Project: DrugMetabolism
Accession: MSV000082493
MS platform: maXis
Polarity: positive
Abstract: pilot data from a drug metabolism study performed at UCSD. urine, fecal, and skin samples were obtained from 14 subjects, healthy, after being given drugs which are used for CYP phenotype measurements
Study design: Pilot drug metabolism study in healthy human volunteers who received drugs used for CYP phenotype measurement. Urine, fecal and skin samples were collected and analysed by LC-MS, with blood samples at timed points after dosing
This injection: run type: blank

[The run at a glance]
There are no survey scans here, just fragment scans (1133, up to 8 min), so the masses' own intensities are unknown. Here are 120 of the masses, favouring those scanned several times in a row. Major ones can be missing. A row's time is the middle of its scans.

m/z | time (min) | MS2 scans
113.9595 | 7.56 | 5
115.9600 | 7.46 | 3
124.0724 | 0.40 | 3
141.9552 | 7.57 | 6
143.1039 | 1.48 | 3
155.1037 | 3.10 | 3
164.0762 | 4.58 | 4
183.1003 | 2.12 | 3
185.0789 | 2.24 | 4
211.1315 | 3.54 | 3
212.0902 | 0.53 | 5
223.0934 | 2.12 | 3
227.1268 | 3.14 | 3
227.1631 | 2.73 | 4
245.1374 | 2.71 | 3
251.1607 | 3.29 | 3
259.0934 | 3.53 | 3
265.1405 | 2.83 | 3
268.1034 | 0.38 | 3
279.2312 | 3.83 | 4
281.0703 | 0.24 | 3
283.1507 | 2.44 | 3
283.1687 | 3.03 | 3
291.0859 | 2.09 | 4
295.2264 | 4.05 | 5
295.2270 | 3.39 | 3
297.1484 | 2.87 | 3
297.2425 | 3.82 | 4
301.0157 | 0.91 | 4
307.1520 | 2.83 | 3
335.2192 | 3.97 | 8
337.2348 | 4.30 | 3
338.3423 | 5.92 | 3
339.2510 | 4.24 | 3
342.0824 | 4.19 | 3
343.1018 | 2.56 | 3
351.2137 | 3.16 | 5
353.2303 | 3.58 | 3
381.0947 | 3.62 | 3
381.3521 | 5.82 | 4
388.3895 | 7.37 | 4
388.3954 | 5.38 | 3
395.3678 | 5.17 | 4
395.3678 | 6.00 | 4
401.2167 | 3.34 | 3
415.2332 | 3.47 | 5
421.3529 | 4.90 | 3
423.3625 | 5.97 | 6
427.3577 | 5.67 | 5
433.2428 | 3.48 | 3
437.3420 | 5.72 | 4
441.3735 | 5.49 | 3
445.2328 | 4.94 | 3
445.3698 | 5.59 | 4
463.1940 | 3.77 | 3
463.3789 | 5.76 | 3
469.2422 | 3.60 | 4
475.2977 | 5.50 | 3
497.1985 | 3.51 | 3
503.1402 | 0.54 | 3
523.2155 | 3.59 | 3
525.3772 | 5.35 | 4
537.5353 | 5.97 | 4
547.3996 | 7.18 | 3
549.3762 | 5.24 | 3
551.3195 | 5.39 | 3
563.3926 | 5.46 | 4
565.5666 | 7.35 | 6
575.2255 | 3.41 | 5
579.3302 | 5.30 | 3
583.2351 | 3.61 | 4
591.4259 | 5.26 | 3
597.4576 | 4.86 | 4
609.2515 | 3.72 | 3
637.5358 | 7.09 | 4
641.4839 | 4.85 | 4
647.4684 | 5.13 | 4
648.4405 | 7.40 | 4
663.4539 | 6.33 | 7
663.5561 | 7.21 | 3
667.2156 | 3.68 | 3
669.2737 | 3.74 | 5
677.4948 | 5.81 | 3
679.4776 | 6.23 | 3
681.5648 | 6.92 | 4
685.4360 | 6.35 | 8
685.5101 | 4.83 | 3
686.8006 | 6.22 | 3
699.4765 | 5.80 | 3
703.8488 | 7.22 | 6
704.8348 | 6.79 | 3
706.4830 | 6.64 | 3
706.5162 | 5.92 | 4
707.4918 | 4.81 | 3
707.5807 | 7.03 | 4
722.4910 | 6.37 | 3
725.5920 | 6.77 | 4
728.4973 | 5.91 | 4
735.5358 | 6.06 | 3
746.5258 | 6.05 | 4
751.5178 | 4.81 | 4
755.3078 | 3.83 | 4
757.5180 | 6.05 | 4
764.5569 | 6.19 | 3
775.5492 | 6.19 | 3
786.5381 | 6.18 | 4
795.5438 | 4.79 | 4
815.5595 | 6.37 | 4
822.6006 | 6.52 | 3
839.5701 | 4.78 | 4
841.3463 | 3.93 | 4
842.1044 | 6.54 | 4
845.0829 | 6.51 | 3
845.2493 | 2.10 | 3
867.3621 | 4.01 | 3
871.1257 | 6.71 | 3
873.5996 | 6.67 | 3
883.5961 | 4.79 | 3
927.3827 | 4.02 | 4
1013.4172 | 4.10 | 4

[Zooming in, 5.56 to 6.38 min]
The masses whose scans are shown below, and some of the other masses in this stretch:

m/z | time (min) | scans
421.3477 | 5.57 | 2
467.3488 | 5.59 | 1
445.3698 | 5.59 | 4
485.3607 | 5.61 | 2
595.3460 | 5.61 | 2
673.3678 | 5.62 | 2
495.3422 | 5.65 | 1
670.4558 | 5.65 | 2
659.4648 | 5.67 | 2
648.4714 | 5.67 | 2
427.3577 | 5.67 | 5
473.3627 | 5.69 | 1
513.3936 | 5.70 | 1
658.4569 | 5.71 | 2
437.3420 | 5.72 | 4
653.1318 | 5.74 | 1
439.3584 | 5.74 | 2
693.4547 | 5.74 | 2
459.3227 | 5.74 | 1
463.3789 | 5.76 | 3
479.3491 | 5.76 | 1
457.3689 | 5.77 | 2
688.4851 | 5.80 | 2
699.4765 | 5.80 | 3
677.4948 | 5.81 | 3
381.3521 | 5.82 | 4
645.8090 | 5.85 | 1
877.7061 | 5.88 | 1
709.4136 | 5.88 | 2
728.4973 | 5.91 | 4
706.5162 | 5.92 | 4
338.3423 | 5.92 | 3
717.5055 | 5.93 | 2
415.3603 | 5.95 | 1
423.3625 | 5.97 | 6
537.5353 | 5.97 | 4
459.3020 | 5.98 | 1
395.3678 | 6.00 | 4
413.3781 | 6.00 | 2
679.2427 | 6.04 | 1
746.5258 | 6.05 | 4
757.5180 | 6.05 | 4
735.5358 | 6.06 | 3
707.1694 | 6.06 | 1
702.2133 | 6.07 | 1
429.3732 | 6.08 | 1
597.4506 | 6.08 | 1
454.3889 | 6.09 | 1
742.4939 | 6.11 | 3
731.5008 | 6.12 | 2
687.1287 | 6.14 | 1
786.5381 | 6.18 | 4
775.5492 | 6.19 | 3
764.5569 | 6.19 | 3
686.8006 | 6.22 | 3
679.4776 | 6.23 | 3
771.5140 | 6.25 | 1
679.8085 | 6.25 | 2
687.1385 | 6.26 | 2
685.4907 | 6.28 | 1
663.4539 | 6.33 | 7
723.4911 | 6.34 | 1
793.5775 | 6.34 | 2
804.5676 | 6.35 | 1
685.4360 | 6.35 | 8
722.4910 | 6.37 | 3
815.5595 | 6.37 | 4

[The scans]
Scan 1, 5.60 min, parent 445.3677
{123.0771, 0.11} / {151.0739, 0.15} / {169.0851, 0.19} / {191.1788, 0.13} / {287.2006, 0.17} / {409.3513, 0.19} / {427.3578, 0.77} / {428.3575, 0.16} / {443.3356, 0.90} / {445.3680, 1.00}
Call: Best ion formula, uncertain: C29H49O3+. Confidence 0.59.
Peaks:
151.0739 C9H11O2+
169.0851 C9H13O3+
191.1788 C14H23+
287.2006 C19H27O2+
427.3578 C29H47O2+ (loss of H2O)
445.3680 C29H49O3+ (precursor)
Structure candidates for C29H48O3 [M+H]+, most likely first:
0.09 CCC(CCC(C)C1CCC2C1(C)CCC1C23C=CC2(CC(O)CCC12C)OO3)C(C)C
0.05 CC(=O)CC(C)CCCC(C)C1CCC2C3CC4OC45CC(O)CCC5(C)C3CCC12C
0.86 something else

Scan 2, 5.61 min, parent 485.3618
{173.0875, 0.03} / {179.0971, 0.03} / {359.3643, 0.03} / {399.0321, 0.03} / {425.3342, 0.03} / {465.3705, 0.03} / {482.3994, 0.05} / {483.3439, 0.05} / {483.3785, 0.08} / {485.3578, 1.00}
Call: Best ion formula, uncertain: C29H50NaO4+. This ion alone may not settle the call.

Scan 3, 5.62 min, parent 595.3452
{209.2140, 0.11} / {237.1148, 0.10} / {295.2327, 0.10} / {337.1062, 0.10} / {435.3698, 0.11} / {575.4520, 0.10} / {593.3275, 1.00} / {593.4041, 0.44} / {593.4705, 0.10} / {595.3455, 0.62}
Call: Best ion formula, uncertain: C30H52NaO10+. This ion alone may not settle the call.

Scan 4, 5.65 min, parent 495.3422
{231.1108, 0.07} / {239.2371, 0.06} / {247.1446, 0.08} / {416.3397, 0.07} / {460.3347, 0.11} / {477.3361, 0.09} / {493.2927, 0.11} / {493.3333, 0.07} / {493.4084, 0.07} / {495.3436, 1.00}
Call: Best ion formula, uncertain: C30H48NaO4+. This ion alone may not settle the call.

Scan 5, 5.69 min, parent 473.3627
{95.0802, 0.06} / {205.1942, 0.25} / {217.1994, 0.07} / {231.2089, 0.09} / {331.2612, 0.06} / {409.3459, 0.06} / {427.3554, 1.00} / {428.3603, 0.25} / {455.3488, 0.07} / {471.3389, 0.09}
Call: Ion C30H49O4+, likely [M+H]+ of C30H48O4; structure open. Confidence 0.84.
Peaks:
205.1942 C15H25+
231.2089 C17H27+
331.2612 C22H35O2+
409.3459 C29H45O+ (loss of CH2O2 + H2O)
427.3554 C29H47O2+ (loss of CH2O2)
455.3488 C30H47O3+ (loss of H2O)
Structure candidates for C30H48O4 [M+H]+, most likely first:
0.05 Wilfolic acid C, CC1C(=O)C(O)CC2C1(C)CCC1C2(C)CCC2(C)C3CC(C)(C(=O)O)CCC3(C)CCC12C
0.03 C=C(C)C1CCC2(C)C(CCC3C4C(C(C)C)CCC4(C(=O)O)CCC32C)C1(C)CCC(=O)O
0.03 CC1C(=O)CCC2C3(C)CCC4(C)C5CC(C)(C(=O)O)CCC5(C)CCC4(C)C3CCC12CO
0.03 CC1C(=O)C(O)CC2C1(C)CCC1C2(C)CCC2(C)C3CC(C)(C)CCC3(C(=O)O)CCC12C
0.86 something else

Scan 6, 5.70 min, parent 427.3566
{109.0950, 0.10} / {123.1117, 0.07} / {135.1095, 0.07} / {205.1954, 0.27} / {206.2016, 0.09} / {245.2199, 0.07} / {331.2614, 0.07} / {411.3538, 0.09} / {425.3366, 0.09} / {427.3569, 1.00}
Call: Best ion formula, uncertain: C29H47O2+.

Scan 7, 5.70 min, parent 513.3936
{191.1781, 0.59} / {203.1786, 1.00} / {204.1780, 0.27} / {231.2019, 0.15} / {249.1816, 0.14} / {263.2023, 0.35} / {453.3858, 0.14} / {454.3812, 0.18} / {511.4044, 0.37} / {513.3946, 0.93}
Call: Best ion formula, uncertain: C33H53O4+. Confidence 0.80.
Peaks:
191.1781 C14H23+
203.1786 C15H23+
249.1816 C16H25O2+
513.3946 C33H53O4+ (precursor)

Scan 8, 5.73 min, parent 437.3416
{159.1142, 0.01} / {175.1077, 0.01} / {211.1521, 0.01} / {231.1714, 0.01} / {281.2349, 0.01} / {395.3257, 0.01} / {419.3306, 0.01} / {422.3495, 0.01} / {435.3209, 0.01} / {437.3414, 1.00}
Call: Best ion formula, uncertain: C30H45O2+.

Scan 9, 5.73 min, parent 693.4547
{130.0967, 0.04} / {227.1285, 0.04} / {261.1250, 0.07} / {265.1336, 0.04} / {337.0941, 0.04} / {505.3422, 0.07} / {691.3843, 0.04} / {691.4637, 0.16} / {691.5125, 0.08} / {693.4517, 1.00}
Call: Ion formula C37H66NaO10+; adduct and structure open. This ion alone may not settle the call.

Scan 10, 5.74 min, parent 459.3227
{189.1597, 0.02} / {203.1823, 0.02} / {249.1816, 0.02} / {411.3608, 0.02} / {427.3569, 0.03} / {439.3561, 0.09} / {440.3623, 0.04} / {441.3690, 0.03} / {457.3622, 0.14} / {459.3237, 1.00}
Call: Best ion formula, uncertain: C30H44NaO2+. This ion alone may not settle the call.

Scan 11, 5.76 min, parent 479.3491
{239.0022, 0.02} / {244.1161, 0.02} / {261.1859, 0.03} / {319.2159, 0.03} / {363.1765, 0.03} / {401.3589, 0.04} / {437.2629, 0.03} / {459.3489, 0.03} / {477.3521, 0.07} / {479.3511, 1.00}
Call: Ion formula C30H48NaO3+; adduct and structure open. This ion alone may not settle the call.

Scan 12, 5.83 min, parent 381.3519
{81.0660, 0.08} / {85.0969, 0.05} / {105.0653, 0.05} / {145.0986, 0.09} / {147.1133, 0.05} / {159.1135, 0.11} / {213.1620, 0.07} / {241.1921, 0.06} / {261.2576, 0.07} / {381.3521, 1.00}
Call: Ion formula C28H45+; adduct and structure open.

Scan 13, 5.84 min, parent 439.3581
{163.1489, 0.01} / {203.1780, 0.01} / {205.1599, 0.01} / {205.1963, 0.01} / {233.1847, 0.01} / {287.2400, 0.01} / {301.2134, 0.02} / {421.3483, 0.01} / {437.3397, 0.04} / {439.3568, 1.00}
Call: Best ion formula, uncertain: C30H47O2+.

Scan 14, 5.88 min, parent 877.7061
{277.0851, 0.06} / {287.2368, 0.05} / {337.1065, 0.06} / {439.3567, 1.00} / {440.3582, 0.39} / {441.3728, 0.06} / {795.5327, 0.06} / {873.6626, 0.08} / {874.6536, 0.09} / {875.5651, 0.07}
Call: Best ion formula, uncertain: C60H93O4+. This ion alone may not settle the call. Confidence 0.67.
Peaks:
277.0851 C18H13O3+
287.2368 C20H31O+
439.3567 C30H47O2+
441.3728 C30H49O2+

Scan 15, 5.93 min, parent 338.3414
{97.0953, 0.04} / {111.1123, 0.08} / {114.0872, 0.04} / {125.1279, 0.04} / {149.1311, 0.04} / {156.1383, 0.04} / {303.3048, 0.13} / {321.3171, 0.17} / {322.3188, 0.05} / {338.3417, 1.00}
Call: Tentatively the lipid FA 22:1 amide (C22H43NO, [M+H]+).

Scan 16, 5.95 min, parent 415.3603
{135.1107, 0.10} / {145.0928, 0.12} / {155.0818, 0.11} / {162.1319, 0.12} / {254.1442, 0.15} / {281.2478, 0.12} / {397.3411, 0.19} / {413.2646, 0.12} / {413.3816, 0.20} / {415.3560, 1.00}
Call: Best ion formula, uncertain: C28H47O2+. This scan alone may not settle the call. Some main peaks are unassigned, so the spectrum may be mixed.

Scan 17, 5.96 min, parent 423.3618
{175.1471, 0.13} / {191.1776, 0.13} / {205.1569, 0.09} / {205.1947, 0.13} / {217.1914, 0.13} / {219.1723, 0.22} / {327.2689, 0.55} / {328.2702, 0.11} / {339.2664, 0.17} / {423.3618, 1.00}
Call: Ion C30H47O+, likely [M+H]+ of C30H46O; structure open. Confidence 0.82.
Peaks:
175.1471 C13H19+
191.1776 C14H23+
205.1569 C14H21O+
205.1947 C15H25+
219.1723 C15H23O+
327.2689 C23H35O+ (loss of C7H12)
339.2664 C24H35O+ (loss of C6H12)
423.3618 C30H47O+ (precursor)

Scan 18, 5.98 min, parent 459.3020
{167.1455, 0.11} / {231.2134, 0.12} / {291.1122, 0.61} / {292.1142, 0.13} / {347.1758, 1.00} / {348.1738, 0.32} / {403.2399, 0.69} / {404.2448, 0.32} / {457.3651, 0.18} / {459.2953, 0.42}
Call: Best ion formula, uncertain: C30H39N2O2+. This scan alone may not settle the call. Confidence 0.81.
Peaks:
291.1122 C18H15N2O2+
347.1758 C22H23N2O2+
403.2399 C26H31N2O2+ (loss of C4H8)
459.2953 C30H39N2O2+ (precursor)

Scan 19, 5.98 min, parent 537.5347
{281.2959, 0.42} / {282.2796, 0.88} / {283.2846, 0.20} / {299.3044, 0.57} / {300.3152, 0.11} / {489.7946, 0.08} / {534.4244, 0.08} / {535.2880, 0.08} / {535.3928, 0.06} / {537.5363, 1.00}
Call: Tentatively N-[2-(hexadecanoylamino)ethyl]hexadecanamide, CCCCCCCCCCCCCCCC(=O)NCCNC(=O)CCCCCCCCCCCCCCC or a related isomer (C34H68N2O2, [M+H]+). Confidence 0.67. Likely class: Fatty Acyls.
Peaks:
281.2959 C18H37N2+
282.2796 C18H36NO+
299.3044 C18H39N2O+
537.5363 C34H69N2O2+ (precursor)

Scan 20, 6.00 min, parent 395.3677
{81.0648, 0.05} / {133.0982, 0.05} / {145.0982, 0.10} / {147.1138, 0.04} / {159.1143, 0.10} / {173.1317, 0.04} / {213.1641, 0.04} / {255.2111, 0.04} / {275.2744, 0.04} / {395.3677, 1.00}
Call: Best ion formula, uncertain: C29H47+. This scan alone may not settle the call.

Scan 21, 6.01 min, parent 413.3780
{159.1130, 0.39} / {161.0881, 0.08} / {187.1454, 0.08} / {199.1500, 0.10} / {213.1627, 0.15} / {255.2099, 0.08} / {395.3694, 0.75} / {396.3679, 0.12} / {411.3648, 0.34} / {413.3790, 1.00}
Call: Best ion formula, uncertain: C29H49O+. Confidence 0.83.
Peaks:
187.1454 C14H19+
213.1627 C16H21+
255.2099 C19H27+
395.3694 C29H47+ (loss of H2O)
413.3790 C29H49O+ (precursor)
Structure candidates for C29H48O [M+H]+, most likely first:
0.14 CC(C)CCCC(C)C1CCC2(C)C3=CC(=O)C4CC(C)CCC4(C)C3CCC12C
0.06 CC(C)C(C)CCC(C)C1CCC2C3=CC=C4C(C)C(O)CCC4(C)C3CCC21C
0.05 CCC(CCC(C)C1CCC2C3C=CC4(O)CC=CCC4(C)C3CCC12C)C(C)C
0.75 something else

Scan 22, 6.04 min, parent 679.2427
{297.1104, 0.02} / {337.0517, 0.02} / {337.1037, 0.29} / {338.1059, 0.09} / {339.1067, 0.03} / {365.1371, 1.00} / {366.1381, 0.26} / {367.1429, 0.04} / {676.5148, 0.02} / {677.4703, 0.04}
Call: Formula candidates: C29H43O18+ 0.34. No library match.

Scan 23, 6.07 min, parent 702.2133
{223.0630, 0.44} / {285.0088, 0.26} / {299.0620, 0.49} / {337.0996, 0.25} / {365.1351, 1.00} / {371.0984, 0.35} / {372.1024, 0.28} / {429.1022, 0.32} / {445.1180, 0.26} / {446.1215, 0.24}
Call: Likely siloxane background ion. This scan alone may not settle the call. Confidence 0.93.

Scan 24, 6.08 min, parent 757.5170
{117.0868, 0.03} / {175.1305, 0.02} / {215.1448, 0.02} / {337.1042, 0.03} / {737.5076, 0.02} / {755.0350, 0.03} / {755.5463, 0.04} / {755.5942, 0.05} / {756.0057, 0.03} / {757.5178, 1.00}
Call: Neutral losses: HF to 737.5076. Formula: undetermined. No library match.

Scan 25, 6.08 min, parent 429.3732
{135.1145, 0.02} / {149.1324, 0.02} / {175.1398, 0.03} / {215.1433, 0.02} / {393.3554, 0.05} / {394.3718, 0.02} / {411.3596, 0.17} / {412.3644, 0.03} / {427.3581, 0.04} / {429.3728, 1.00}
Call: Ion formula C29H49O2+; adduct and structure open.

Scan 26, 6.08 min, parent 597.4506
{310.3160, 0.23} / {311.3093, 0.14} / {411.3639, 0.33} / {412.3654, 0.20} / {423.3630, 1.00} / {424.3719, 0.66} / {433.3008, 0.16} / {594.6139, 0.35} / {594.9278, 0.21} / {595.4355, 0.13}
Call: Ion formula C38H61O5+; adduct and structure open. This scan alone may not settle the call.

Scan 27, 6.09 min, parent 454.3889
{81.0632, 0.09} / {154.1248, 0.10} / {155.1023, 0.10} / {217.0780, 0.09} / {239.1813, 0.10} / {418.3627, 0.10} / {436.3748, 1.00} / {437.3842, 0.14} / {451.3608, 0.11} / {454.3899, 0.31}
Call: Best ion formula, uncertain: C27H52NO4+. Confidence 0.76.
Peaks:
418.3627 C27H48NO2+ (loss of 2 H2O)
436.3748 C27H50NO3+ (loss of H2O)
454.3899 C27H52NO4+ (precursor)

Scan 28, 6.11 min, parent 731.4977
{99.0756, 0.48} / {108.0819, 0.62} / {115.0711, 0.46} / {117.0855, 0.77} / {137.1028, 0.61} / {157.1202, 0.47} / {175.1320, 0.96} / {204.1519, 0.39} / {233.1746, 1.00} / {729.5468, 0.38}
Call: Best ion formula, uncertain: C41H73NaO7P+. This ion alone may not settle the call. Confidence 0.77.
Peaks:
157.1202 C9H17O2+
175.1320 C9H19O3+
233.1746 C12H25O4+

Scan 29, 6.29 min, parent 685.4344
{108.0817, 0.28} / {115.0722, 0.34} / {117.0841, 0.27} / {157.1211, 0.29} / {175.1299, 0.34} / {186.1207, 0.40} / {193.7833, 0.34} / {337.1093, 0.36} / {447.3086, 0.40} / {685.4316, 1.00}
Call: Ion formula C42H63NaO4P+; adduct and structure open. This ion alone may not settle the call.

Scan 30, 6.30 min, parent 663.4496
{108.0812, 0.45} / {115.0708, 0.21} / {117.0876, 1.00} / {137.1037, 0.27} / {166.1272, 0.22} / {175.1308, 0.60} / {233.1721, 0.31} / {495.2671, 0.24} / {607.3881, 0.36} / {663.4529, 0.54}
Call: Ion formula C42H64O4P+; adduct and structure open. This scan alone may not settle the call. Some main peaks are unassigned, so the spectrum may be mixed.

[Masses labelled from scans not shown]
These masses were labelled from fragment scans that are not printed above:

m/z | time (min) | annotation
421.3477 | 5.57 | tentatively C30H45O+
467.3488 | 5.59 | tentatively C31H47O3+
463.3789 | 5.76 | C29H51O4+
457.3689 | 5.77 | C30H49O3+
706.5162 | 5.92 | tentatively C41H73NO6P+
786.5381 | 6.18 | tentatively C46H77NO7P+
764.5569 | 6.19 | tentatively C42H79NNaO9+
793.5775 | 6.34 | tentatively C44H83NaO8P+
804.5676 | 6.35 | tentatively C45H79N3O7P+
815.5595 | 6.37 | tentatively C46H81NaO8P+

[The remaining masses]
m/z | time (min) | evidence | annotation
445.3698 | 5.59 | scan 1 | tentatively C29H49O3+
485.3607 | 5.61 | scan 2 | tentatively C29H50NaO4+
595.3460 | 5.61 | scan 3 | tentatively C30H52NaO10+
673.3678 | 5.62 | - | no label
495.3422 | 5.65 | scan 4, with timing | probably [M+Na]+ of the molecule that gives 473.3627 (C30H48O4)
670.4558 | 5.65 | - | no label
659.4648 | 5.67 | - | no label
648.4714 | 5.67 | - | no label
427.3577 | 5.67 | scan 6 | tentatively C29H47O2+
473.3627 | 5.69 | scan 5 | probably C30H48O4 [M+H]+
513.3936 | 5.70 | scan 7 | tentatively C33H53O4+
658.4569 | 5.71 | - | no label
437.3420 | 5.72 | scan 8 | tentatively C30H45O2+
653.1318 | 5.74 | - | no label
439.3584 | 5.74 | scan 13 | tentatively C30H47O2+
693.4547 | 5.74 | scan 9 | probably C37H66NaO10+
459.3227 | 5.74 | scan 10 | tentatively C30H44NaO2+
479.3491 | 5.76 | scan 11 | probably C30H48NaO3+
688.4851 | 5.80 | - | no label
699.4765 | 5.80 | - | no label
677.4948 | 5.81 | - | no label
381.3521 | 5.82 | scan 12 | probably C28H45+
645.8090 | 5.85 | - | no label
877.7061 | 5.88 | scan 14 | tentatively C60H93O4+
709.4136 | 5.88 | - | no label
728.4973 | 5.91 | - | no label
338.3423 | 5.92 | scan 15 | tentatively FA 22:1 amide, C22H43NO [M+H]+, usually a lab contaminant
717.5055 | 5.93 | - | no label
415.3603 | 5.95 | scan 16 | tentatively C28H47O2+ (the spectrum may be mixed)
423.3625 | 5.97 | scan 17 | probably C30H46O [M+H]+
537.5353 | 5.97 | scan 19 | tentatively N-[2-(hexadecanoylamino)ethyl]hexadecanamide or an isomer, C34H68N2O2 [M+H]+, usually a lab contaminant
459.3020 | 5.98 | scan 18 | tentatively C30H39N2O2+
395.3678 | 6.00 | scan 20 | tentatively C29H47+
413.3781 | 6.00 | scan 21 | tentatively C29H49O+
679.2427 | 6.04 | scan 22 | no label
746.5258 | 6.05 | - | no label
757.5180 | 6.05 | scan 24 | no label
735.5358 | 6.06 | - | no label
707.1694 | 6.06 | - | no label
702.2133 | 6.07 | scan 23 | probably a siloxane background ion
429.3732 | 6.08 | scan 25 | probably C29H49O2+
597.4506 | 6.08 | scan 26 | probably C38H61O5+
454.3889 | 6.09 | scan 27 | tentatively C27H52NO4+
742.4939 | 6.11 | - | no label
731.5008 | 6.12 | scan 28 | tentatively C41H73NaO7P+
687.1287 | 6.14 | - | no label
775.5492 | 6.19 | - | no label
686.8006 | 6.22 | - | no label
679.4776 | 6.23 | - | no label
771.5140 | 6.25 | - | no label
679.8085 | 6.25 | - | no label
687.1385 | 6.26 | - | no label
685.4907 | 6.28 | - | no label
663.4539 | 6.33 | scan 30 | probably C42H64O4P+ (the spectrum may be mixed)
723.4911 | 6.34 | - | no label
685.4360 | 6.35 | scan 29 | probably C42H63NaO4P+
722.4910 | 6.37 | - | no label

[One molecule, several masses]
- At 5.69 min, 2 masses probably come from one molecule, C30H48O4: 473.3627 [M+H]+ and 495.3422 [M+Na]+.